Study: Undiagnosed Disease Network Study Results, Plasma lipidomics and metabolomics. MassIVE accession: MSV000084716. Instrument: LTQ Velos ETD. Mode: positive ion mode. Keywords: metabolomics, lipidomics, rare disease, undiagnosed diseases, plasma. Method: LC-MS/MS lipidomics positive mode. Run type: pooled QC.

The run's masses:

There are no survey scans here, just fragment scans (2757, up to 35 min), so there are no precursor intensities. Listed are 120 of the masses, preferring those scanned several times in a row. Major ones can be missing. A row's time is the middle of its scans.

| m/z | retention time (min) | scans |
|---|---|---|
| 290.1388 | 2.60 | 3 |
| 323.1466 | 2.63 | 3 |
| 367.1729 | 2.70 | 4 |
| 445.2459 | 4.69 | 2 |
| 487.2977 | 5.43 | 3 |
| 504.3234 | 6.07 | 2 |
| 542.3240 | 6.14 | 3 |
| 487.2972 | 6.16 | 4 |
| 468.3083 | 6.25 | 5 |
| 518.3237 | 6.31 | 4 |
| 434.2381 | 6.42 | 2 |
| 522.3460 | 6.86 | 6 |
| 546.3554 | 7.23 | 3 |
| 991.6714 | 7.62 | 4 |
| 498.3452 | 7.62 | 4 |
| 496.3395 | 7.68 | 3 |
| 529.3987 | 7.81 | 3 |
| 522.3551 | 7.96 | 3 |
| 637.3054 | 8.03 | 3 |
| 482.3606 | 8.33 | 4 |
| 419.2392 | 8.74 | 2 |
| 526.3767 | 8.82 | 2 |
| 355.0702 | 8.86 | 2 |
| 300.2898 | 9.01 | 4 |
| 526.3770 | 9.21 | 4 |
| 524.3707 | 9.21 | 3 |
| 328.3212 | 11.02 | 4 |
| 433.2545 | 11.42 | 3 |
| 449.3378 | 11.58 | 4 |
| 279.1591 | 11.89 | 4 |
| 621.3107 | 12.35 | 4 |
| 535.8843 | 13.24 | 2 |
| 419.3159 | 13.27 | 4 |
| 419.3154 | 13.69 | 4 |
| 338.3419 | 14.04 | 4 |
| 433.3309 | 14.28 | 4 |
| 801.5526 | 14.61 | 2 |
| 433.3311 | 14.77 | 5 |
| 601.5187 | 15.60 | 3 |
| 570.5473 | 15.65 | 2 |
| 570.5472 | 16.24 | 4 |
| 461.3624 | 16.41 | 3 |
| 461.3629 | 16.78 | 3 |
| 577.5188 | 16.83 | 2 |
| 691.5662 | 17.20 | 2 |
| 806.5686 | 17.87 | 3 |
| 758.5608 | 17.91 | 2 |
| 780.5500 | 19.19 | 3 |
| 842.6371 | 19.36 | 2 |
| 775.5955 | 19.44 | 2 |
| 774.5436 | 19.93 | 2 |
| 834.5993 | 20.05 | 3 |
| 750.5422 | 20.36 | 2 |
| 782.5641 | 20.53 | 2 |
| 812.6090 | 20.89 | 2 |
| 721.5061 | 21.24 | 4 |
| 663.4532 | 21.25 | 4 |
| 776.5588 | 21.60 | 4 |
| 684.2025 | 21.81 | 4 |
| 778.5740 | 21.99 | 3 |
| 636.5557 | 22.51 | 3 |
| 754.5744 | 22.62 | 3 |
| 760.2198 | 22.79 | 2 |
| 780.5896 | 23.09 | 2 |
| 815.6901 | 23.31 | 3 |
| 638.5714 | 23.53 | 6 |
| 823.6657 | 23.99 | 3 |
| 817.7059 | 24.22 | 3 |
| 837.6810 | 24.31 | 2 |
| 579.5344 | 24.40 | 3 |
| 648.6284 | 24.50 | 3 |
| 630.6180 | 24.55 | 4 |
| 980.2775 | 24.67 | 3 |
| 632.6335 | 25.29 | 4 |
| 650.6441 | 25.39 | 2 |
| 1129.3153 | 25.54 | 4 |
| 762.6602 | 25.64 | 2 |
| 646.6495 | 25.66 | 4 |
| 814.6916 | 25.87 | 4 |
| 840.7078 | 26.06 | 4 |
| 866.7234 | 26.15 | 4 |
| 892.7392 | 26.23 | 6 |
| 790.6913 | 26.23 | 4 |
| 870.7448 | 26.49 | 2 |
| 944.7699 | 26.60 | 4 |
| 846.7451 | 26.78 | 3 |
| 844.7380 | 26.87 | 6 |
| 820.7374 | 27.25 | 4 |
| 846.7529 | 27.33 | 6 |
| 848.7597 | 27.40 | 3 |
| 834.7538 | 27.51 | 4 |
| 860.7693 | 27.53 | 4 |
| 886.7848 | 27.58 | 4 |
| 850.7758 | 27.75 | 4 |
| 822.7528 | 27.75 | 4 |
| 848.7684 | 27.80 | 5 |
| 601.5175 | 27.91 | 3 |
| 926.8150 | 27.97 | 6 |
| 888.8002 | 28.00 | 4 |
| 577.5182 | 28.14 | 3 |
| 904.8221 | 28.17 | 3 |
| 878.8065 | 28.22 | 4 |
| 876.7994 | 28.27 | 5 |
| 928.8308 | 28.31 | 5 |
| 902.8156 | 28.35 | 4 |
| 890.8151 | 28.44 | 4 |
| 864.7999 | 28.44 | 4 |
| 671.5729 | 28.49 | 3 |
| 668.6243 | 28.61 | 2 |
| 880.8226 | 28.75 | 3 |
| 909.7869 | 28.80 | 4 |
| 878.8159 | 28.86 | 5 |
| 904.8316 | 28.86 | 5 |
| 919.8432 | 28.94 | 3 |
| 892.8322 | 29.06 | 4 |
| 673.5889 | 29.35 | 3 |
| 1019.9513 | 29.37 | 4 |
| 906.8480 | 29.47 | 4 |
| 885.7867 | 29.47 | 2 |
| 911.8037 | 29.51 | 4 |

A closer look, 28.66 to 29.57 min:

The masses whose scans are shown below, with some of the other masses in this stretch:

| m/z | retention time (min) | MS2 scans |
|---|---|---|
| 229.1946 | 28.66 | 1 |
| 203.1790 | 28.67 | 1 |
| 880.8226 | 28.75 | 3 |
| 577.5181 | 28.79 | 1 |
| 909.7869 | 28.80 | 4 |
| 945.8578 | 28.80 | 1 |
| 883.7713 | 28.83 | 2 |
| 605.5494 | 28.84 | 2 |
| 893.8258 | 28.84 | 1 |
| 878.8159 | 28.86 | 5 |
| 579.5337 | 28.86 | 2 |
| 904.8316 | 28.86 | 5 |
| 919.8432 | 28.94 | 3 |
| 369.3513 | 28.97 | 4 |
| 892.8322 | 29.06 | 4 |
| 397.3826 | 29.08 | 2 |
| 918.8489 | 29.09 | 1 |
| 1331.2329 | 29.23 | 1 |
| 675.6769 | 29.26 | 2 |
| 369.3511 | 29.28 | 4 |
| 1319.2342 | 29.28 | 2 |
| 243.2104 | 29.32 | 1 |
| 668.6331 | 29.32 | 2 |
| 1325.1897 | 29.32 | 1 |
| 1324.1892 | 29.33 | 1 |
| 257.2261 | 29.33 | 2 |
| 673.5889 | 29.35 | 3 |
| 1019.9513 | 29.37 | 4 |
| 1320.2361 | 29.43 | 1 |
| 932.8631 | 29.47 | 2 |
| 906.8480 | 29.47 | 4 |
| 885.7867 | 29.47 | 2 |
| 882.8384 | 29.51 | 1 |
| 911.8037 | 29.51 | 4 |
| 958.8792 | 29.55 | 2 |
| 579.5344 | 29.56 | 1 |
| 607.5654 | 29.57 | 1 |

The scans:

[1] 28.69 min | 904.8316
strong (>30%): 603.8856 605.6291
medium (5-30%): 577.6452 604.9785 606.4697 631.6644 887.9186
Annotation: Ion formula probably C57H110NO6+. A better scan would help confirm this.

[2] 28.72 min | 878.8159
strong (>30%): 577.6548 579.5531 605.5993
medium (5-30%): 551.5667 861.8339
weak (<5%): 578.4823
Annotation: Ion formula probably C55H108NO6+.

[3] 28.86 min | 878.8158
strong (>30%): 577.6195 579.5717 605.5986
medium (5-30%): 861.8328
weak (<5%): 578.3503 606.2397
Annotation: Ion formula probably C55H108NO6+.

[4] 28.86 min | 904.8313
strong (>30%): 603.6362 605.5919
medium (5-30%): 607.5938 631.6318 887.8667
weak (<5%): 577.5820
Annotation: Composition C57H110NO6+; not identified further. A better scan would help confirm this.

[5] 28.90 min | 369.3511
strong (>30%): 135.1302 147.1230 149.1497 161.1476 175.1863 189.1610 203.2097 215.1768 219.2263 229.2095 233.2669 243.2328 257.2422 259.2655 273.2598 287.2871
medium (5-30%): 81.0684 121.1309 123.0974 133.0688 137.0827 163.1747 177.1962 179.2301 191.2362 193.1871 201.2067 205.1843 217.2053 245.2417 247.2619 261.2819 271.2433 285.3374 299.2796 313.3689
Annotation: Composition C27H45+; not identified further. A better scan would help confirm this. Some main peaks are unassigned, so the spectrum may be mixed.

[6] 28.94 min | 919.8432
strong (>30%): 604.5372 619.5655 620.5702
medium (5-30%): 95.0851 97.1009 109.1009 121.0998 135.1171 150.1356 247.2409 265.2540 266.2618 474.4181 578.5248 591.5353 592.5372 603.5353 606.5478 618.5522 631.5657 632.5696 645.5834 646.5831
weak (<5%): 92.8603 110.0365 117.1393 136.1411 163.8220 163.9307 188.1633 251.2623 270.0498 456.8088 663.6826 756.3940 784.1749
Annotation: Composition C57H111N2O6+; not identified further. This ion alone may not settle the call. Estimated probability 0.93.
Annotated peaks: 95.0851 C7H11+; 97.1009 C7H13+; 109.1009 C8H13+; 117.1393 C6H17N2+; 135.1171 C10H15+; 591.5353 C38H71O4+; 603.5353 C39H71O4+; 606.5478 C38H72NO4+; 619.5655 C40H75O4+; 631.5657 C41H75O4+; 645.5834 C42H77O4+

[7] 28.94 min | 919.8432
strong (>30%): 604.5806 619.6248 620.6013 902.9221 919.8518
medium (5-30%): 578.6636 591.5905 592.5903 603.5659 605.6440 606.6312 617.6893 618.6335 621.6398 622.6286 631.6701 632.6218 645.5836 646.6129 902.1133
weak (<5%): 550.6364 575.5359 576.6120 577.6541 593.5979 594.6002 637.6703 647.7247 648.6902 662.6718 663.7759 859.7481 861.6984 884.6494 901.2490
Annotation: Ion formula probably C57H111N2O6+. This ion alone may not settle the call.

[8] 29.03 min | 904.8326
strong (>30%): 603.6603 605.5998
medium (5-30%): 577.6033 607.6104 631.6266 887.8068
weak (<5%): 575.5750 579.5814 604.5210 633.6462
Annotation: Ion formula probably C57H110NO6+.

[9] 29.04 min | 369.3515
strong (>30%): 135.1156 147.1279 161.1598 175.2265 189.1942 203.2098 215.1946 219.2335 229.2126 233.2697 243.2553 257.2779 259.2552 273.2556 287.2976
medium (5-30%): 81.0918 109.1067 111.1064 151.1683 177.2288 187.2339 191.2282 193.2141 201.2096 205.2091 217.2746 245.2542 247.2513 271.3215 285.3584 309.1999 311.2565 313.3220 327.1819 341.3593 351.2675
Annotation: Composition C27H45+; not identified further. A better scan would help confirm this. Some main peaks are unassigned, so the spectrum may be mixed.

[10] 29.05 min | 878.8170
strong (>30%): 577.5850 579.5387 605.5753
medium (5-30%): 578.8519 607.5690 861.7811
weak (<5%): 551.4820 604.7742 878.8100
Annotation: Composition C55H108NO6+; not identified further. A better scan would help confirm this.

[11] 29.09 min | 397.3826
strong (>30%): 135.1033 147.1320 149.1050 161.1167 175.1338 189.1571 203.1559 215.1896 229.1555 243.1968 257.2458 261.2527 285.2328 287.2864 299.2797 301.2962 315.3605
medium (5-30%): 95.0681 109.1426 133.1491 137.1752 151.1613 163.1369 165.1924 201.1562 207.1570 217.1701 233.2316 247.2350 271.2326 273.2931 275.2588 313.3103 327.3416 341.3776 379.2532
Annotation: Ion formula probably C29H49+. A better scan would help confirm this. Some main peaks are unassigned, so the spectrum may be mixed.

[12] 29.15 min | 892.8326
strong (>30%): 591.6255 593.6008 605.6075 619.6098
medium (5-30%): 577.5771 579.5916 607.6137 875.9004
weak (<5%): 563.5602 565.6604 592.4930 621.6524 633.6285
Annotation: Ion formula probably C56H110NO6+.

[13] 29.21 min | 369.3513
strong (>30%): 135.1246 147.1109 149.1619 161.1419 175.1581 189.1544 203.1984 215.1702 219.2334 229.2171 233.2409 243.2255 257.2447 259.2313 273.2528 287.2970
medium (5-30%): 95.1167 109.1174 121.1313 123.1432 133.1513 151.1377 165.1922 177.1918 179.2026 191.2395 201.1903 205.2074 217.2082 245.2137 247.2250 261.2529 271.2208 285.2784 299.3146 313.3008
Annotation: Composition C27H45+; not identified further. A better scan would help confirm this. Some main peaks are unassigned, so the spectrum may be mixed.

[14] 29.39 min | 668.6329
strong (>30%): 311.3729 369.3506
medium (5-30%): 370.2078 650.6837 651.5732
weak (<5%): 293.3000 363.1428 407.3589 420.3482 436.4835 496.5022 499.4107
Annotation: Fragments are those of a cholesteryl ester. Mass fits CE 18:1, C45H78O2, as [M+NH4]+. The chain is known only by its carbons and double bonds.
Annotated peaks: 369.3506 C27H45+

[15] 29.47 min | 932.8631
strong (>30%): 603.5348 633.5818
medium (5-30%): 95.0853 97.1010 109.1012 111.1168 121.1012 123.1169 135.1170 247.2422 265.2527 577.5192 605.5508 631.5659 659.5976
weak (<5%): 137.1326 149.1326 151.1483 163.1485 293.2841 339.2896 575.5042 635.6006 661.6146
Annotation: Lipid: TG 56:2 (C59H110O6, [M+NH4]+).
Annotated peaks: 95.0853 C7H11+; 97.1010 C7H13+; 109.1012 C8H13+; 111.1168 C8H15+; 121.1012 C9H13+; 123.1169 C9H15+; 135.1170 C10H15+; 149.1326 C11H17+; 247.2422 C18H31+; 265.2527 C18H33O+; 577.5192 C37H69O4+; 603.5348 C39H71O4+; 605.5508 C39H73O4+; 631.5659 C41H75O4+; 633.5818 C41H77O4+; 659.5976 C43H79O4+

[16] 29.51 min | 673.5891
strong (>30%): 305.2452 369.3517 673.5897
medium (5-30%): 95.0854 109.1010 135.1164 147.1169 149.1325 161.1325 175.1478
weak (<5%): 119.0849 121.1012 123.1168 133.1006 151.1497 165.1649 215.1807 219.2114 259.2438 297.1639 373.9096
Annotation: Appears at about the same time as scan 14, and together they fit one molecule, C45H78O2, as [M+NH4]+ there and [M+Na]+ here. That would make the ion C45H78NaO2+.
Annotated peaks: 95.0854 C7H11+; 109.1010 C8H13+; 135.1164 C10H15+; 147.1169 C11H15+; 149.1325 C11H17+; 161.1325 C12H17+; 175.1478 C13H19+; 305.2452 C18H34NaO2+; 369.3517 C27H45+; 673.5897 C45H78NaO2+ precursor

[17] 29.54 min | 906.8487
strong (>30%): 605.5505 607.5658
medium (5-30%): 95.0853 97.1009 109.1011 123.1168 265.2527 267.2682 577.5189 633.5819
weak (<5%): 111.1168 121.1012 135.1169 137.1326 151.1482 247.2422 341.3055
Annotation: Level 3: TG 54:1 | C57H108O6 | [M+NH4]+. Only the total of carbons and double bonds is known.
Annotated peaks: 95.0853 C7H11+; 97.1009 C7H13+; 109.1011 C8H13+; 111.1168 C8H15+; 123.1168 C9H15+; 265.2527 C18H33O+; 267.2682 C18H35O+; 577.5189 C37H69O4+; 605.5505 C39H73O4+; 607.5658 C39H75O4+; 633.5819 C41H77O4+

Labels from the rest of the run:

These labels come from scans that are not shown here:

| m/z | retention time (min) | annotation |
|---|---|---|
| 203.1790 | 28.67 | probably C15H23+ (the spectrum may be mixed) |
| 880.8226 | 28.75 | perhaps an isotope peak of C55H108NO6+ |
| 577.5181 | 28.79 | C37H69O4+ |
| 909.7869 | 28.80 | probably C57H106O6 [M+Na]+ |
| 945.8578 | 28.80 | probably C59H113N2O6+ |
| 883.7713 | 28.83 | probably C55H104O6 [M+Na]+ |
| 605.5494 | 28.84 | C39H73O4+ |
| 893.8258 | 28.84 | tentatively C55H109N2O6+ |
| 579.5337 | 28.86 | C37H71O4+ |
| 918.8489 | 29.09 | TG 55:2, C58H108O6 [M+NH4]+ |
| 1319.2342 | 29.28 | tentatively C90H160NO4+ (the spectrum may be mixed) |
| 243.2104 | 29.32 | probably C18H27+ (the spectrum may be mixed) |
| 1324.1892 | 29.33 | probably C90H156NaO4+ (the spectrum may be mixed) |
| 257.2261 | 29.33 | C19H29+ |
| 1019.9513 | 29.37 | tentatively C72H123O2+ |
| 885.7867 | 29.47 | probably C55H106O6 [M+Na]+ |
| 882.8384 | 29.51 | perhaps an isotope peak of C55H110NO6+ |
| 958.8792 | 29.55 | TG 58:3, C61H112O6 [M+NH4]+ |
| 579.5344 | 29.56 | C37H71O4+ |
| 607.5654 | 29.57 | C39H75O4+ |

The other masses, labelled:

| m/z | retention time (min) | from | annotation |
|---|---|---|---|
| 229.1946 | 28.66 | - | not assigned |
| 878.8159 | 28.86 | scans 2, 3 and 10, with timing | probably [M+NH4]+ of the molecule that gives 883.7713 (C55H104O6) |
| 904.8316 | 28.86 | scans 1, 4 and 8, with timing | probably [M+NH4]+ of the molecule that gives 909.7869 (C57H106O6) |
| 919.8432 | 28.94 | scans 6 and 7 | probably C57H111N2O6+ |
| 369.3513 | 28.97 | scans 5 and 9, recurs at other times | probably C27H45+ (the spectrum may be mixed) (perhaps background, or a peak's tail) |
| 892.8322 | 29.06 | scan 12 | tentatively C56H110NO6+ |
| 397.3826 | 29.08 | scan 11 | tentatively C29H49+ (the spectrum may be mixed) |
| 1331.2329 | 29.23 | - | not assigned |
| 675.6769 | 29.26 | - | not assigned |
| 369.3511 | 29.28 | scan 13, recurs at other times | probably C27H45+ (the spectrum may be mixed) (perhaps background, or a peak's tail) |
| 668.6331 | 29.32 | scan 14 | CE 18:1, C45H78O2 [M+NH4]+ |
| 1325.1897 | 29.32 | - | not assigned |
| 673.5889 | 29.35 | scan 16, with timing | probably [M+Na]+ of the molecule that gives 668.6331 (CE 18:1) |
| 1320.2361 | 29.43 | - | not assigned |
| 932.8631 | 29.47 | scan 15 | TG 56:2, C59H110O6 [M+NH4]+ |
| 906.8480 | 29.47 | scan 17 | TG 54:1, C57H108O6 [M+NH4]+ |
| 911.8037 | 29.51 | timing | probably [M+Na]+ of the molecule that gives 906.8480 (TG 54:1) |

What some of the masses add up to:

- At 28.80 min, 2 masses probably come from one molecule, C57H106O6: 909.7869 [M+Na]+ and 904.8316 [M+NH4]+.
- At 28.83 min, 2 masses probably come from one molecule, C55H104O6: 883.7713 [M+Na]+ and 878.8159 [M+NH4]+.
- At 29.32 min, 2 masses probably come from one molecule, CE 18:1 (C45H78O2): 668.6331 [M+NH4]+ and 673.5889 [M+Na]+.
- At 29.47 min, 2 masses probably come from one molecule, TG 54:1 (C57H108O6): 906.8480 [M+NH4]+ and 911.8037 [M+Na]+.